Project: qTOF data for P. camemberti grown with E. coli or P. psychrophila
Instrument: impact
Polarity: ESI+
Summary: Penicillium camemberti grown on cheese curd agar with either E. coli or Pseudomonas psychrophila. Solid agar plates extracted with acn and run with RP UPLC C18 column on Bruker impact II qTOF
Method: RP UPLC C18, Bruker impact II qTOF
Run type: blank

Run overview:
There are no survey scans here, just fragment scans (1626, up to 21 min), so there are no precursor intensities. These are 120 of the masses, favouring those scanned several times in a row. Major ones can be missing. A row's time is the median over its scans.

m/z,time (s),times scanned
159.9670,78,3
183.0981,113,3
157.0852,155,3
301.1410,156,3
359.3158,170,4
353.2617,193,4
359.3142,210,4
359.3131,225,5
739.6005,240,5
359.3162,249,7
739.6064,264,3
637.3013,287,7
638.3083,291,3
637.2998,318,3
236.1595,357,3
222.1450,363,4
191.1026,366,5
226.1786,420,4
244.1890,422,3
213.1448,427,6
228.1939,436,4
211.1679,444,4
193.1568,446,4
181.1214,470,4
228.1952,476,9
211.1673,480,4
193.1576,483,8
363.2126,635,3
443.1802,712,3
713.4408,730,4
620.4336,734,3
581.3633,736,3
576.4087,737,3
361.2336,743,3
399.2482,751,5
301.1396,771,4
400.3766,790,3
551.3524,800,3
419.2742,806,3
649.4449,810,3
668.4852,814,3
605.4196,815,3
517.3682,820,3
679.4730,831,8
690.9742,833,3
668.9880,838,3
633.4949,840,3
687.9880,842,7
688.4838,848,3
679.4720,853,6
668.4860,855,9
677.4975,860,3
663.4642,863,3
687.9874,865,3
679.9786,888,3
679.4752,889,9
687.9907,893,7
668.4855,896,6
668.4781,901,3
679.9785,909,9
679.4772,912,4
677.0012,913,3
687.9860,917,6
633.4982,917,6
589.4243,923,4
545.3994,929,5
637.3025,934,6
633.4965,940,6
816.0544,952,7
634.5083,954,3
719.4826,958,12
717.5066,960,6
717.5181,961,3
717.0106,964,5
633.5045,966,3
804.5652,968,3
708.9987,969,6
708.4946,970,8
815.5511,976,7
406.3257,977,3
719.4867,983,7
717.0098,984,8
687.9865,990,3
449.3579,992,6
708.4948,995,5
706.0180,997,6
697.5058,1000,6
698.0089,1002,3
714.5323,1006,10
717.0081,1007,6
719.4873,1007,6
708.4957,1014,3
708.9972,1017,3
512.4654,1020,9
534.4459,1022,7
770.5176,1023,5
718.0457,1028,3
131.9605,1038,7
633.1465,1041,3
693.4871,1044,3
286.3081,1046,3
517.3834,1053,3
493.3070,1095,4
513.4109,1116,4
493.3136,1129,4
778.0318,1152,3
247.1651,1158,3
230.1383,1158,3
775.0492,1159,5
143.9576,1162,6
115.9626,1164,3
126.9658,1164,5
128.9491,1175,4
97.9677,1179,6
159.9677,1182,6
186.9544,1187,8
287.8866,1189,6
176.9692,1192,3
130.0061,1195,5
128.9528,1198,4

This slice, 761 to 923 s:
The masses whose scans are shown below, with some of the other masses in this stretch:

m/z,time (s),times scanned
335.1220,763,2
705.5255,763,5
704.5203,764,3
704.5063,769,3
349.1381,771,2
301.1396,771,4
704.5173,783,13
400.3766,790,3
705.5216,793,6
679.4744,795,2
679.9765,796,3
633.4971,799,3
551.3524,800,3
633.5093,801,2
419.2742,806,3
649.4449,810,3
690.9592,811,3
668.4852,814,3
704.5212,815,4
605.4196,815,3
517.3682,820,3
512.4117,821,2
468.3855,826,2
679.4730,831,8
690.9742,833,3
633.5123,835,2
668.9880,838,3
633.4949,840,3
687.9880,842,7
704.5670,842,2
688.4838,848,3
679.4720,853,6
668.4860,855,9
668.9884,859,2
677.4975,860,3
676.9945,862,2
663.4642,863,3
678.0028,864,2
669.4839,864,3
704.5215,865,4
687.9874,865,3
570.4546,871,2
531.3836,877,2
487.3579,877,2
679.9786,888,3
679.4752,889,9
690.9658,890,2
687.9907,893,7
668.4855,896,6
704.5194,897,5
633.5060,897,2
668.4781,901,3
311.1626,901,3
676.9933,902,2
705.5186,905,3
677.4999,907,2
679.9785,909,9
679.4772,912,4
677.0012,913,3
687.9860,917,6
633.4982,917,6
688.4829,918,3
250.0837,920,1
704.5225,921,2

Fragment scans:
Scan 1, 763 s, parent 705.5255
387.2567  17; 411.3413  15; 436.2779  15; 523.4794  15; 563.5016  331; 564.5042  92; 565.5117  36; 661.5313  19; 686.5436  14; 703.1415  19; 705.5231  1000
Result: Tentative composition C38H75NO8P+. What was isolated is the M+1 isotope of that ion. Estimated probability 0.83.

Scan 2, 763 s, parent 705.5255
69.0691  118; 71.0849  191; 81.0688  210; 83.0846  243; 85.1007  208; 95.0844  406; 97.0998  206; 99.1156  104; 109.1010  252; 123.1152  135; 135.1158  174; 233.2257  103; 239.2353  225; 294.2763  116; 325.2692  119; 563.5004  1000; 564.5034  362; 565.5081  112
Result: Tentative composition C38H75NO8P+. What was isolated is the M+1 isotope of that ion.

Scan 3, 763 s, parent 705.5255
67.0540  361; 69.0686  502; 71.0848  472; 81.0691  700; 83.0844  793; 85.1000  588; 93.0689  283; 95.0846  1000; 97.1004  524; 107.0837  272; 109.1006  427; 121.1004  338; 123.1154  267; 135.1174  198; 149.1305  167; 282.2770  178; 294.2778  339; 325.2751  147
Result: Tentative composition C38H75NO8P+. What was isolated is the M+1 isotope of that ion. Estimated probability 0.81.

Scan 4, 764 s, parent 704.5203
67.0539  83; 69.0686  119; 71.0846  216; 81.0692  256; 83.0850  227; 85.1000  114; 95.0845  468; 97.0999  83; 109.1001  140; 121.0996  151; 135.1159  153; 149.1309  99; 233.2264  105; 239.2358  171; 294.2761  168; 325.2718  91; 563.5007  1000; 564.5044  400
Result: The ion is C38H75NO8P+.

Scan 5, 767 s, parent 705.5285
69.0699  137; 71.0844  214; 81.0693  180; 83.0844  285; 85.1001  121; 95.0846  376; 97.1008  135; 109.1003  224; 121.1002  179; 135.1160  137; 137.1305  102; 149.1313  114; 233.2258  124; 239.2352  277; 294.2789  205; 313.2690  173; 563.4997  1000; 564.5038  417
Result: Tentative composition C38H75NO8P+. What was isolated is the M+1 isotope of that ion.

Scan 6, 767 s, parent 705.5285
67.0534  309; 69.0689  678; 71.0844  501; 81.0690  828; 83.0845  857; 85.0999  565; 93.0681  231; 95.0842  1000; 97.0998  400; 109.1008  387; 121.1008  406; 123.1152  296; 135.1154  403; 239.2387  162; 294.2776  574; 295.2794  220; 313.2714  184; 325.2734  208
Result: Tentative composition C38H75NO8P+. What was isolated is the M+1 isotope of that ion.

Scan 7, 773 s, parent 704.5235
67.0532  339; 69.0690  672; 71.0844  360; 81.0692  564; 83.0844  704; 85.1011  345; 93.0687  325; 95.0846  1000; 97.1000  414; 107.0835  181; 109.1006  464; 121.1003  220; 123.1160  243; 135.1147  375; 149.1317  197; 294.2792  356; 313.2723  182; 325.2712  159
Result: The ion is C38H75NO8P+.

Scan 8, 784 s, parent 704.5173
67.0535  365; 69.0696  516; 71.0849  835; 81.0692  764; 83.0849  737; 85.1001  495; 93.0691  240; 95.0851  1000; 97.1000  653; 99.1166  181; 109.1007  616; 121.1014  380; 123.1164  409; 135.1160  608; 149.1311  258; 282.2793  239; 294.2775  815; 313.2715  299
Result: Ion C38H75NO8P+, likely [M+H]+ of C38H74NO8P; structure open. Estimated probability 0.89.
Peaks:
  282.2793 = C18H36NO+
  135.1160 = C10H15+
  123.1164 = C9H15+
  121.1014 = C9H13+
  109.1007 = C8H13+
  99.1166 = C7H15+
  95.0851 = C7H11+
  93.0691 = C7H9+
  83.0849 = C6H11+
  81.0692 = C6H9+
  71.0849 = C5H11+
  69.0696 = C5H9+
  67.0535 = C5H7+

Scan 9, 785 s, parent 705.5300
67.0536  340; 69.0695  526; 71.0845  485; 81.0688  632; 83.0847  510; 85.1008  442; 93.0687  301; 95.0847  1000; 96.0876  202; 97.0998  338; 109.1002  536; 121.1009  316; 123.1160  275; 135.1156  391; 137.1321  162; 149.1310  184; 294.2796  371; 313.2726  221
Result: Tentative composition C38H75NO8P+. What was isolated is the M+1 isotope of that ion. Estimated probability 0.50.

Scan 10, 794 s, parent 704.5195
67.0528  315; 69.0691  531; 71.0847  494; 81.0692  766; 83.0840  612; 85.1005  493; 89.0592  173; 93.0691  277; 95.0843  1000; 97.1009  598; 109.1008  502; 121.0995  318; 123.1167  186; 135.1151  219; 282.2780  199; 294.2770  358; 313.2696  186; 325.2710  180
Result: The ion is C38H75NO8P+. Estimated probability 1.00.
Peaks:
  123.1167 = C9H15+
  109.1008 = C8H13+
  97.1009 = C7H13+
  93.0691 = C7H9+
  85.1005 = C6H13+
  81.0692 = C6H9+
  71.0847 = C5H11+
  69.0691 = C5H9+

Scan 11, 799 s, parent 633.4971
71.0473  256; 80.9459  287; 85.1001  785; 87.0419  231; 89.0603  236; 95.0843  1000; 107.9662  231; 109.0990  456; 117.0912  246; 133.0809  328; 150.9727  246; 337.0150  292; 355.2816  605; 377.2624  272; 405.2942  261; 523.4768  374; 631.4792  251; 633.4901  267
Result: Tentative composition C34H70N2O6P+.

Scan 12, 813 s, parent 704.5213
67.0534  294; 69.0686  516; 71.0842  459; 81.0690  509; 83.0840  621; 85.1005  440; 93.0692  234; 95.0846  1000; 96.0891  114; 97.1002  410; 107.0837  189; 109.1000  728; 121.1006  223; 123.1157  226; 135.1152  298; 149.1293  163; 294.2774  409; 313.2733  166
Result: Tentative composition C38H75NO8P+.

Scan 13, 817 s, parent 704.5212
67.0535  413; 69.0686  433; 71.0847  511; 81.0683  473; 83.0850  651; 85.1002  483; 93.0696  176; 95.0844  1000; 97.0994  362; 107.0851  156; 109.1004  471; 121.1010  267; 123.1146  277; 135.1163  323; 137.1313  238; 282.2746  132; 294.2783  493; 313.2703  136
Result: The ion is C38H75NO8P+.

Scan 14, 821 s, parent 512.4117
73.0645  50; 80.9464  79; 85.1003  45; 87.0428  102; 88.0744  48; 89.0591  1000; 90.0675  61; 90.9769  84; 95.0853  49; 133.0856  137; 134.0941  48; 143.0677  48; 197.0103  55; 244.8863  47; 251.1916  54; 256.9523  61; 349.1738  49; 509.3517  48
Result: Ion C26H58NO8+, likely [M+NH4]+ of C26H54O8; structure open. This scan alone may not settle the call. Estimated probability 0.77.
Ranked candidates for C26H54O8 [M+NH4]+:
  Dodecylheptaglycol, CCCCCCCCCCCCOCCOCCOCCOCCOCCOCCOCCO 0.40
  none of these 0.60
Peaks:
  133.0856 = C6H13O3+
  95.0853 = C7H11+
  89.0591 = C4H9O2+
  85.1003 = C6H13+
  73.0645 = C4H9O+

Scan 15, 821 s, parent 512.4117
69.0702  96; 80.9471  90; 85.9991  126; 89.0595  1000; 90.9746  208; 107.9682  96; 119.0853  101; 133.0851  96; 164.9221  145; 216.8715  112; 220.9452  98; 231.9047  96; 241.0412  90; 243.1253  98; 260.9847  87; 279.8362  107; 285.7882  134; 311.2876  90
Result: Ion C26H58NO8+, likely [M+NH4]+ of C26H54O8; structure open. This scan alone may not settle the call. Estimated probability 0.80.
Ranked candidates for C26H54O8 [M+NH4]+:
  Dodecylheptaglycol, CCCCCCCCCCCCOCCOCCOCCOCCOCCOCCOCCO 0.40
  none of these 0.60
Peaks:
  133.0851 = C6H13O3+
  119.0853 = C9H11+
  89.0595 = C4H9O2+
  69.0702 = C5H9+

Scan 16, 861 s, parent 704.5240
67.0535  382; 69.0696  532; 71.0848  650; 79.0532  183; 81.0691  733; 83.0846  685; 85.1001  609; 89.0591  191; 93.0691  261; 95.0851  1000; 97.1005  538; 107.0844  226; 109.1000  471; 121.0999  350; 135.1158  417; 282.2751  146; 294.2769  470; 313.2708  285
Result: The ion is C38H75NO8P+.

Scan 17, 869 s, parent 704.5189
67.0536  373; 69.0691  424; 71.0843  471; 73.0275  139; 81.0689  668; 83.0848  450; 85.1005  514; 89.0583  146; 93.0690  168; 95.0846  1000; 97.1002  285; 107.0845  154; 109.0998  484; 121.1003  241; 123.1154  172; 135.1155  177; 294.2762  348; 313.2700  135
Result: The ion is C38H75NO8P+.

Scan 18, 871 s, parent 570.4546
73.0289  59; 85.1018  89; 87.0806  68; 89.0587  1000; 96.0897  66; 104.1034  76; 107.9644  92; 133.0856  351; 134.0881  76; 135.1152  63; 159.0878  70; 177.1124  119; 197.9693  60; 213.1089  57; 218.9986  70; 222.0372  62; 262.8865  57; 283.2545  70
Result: Tentative composition C29H64NO9+. This scan alone may not settle the call.

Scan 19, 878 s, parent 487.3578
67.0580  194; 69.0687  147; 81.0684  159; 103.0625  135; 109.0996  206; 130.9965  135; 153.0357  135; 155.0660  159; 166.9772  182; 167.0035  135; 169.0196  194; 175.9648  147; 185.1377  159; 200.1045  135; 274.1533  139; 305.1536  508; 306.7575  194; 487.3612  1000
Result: Tentative composition C25H52NaO7+. Another ion of the same compound would help confirm this. Much of the strong signal is not assigned to this ion.

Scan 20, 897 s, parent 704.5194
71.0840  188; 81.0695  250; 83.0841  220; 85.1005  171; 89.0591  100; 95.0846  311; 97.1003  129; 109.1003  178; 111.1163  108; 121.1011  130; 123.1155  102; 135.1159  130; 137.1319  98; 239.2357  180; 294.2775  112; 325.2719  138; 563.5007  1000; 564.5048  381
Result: The ion is C38H75NO8P+.

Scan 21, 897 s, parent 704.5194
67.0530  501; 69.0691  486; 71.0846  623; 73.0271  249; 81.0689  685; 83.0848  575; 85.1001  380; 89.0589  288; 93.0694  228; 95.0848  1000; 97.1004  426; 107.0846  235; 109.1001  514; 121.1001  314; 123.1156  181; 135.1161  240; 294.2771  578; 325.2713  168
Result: The ion is C38H75NO8P+.

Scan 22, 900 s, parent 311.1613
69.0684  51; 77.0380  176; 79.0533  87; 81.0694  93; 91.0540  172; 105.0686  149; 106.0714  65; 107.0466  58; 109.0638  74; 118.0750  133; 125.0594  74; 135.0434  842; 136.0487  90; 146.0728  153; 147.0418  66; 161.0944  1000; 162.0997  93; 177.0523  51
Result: The ion is C20H23O3+. Estimated probability 1.00.
Peaks:
  146.0728 = C10H10O+•
  135.0434 = C8H7O2+
  125.0594 = C7H9O2+
  91.0540 = C7H7+
  81.0694 = C6H9+
  79.0533 = C6H7+
  77.0380 = C6H5+

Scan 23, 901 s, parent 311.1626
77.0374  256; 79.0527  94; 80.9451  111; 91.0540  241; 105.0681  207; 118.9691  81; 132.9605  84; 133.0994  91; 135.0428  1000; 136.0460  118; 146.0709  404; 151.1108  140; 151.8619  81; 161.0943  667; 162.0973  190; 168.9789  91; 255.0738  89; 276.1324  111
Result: The ion is C20H23O3+. Much of the strong signal is not assigned to this ion.

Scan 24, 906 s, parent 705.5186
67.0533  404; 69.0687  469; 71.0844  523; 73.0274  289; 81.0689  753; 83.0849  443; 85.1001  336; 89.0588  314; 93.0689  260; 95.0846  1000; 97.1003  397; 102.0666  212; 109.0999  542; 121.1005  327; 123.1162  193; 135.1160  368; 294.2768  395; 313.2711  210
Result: Tentative composition C38H75NO8P+. What was isolated is the M+1 isotope of that ion.

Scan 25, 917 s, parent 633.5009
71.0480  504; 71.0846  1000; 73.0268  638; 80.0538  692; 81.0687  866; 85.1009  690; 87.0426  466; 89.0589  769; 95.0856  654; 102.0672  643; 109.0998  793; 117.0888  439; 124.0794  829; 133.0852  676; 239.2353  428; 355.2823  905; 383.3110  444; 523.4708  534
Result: Tentative composition C34H69N2O8+.

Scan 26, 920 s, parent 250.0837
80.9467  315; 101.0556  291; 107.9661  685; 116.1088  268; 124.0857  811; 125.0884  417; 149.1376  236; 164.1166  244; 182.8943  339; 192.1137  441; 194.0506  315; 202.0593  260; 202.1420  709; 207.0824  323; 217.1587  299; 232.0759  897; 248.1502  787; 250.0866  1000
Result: Tentative composition C16H12NO2+. This scan alone may not settle the call.

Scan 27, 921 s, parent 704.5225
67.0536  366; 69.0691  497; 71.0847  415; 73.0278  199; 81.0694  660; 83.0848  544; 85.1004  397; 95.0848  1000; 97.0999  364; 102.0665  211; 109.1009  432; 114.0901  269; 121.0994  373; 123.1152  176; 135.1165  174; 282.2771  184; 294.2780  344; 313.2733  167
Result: Tentative composition C38H75NO8P+. Estimated probability 0.90. Likely class: Glycerophospholipids.
Peaks:
  313.2733 = C19H37O3+
  135.1165 = C10H15+
  109.1009 = C8H13+
  95.0848 = C7H11+
  85.1004 = C6H13+
  83.0848 = C6H11+
  81.0694 = C6H9+
  73.0278 = C3H5O2+
  71.0847 = C5H11+
  69.0691 = C5H9+
  67.0536 = C5H7+

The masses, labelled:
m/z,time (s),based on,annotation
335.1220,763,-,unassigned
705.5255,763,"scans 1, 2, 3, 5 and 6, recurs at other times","perhaps an isotope peak of C38H75NO8P+ (perhaps background, or a peak's tail)"
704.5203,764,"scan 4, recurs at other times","probably C38H75NO8P+ (perhaps background, or a peak's tail)"
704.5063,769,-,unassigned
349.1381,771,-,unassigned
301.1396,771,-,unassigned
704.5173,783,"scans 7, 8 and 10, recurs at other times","probably C38H74NO8P [M+H]+ (perhaps background, or a peak's tail)"
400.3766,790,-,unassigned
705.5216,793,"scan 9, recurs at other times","perhaps an isotope peak of C38H75NO8P+ (perhaps background, or a peak's tail)"
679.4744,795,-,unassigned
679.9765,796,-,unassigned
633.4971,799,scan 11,tentatively C34H70N2O6P+
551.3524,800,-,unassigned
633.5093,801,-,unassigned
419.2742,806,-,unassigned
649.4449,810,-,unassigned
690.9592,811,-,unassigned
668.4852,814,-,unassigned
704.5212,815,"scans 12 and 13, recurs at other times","tentatively C38H75NO8P+ (perhaps background, or a peak's tail)"
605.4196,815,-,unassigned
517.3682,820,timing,probably [M+Na]+ of the molecule that gives 512.4117 (C26H54O8)
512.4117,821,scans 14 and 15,probably C26H54O8 [M+NH4]+
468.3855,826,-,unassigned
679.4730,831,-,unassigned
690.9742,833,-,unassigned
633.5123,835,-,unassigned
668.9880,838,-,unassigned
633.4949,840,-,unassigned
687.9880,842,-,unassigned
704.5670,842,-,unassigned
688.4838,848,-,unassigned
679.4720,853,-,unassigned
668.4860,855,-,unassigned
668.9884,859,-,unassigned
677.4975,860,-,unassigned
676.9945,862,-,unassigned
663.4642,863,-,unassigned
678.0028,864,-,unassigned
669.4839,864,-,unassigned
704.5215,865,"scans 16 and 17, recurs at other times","probably C38H75NO8P+ (perhaps background, or a peak's tail)"
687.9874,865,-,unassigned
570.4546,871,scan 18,tentatively C29H64NO9+
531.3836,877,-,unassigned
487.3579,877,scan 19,tentatively C25H52NaO7+ (the spectrum may be mixed)
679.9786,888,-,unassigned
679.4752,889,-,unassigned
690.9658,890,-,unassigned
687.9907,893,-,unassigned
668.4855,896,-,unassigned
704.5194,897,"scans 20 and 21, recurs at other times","probably C38H75NO8P+ (perhaps background, or a peak's tail)"
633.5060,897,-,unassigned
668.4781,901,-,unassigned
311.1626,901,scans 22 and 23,C20H23O3+
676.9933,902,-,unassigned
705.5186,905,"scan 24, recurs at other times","perhaps an isotope peak of C38H75NO8P+ (perhaps background, or a peak's tail)"
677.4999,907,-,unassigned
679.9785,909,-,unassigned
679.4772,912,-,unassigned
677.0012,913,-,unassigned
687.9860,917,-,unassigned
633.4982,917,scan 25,tentatively C34H69N2O8+
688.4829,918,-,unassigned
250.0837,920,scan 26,tentatively C16H12NO2+
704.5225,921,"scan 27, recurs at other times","tentatively C38H75NO8P+ (perhaps background, or a peak's tail)"

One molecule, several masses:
- At 821 s, 2 masses probably come from one molecule, C26H54O8: 512.4117 [M+NH4]+ and 517.3682 [M+Na]+.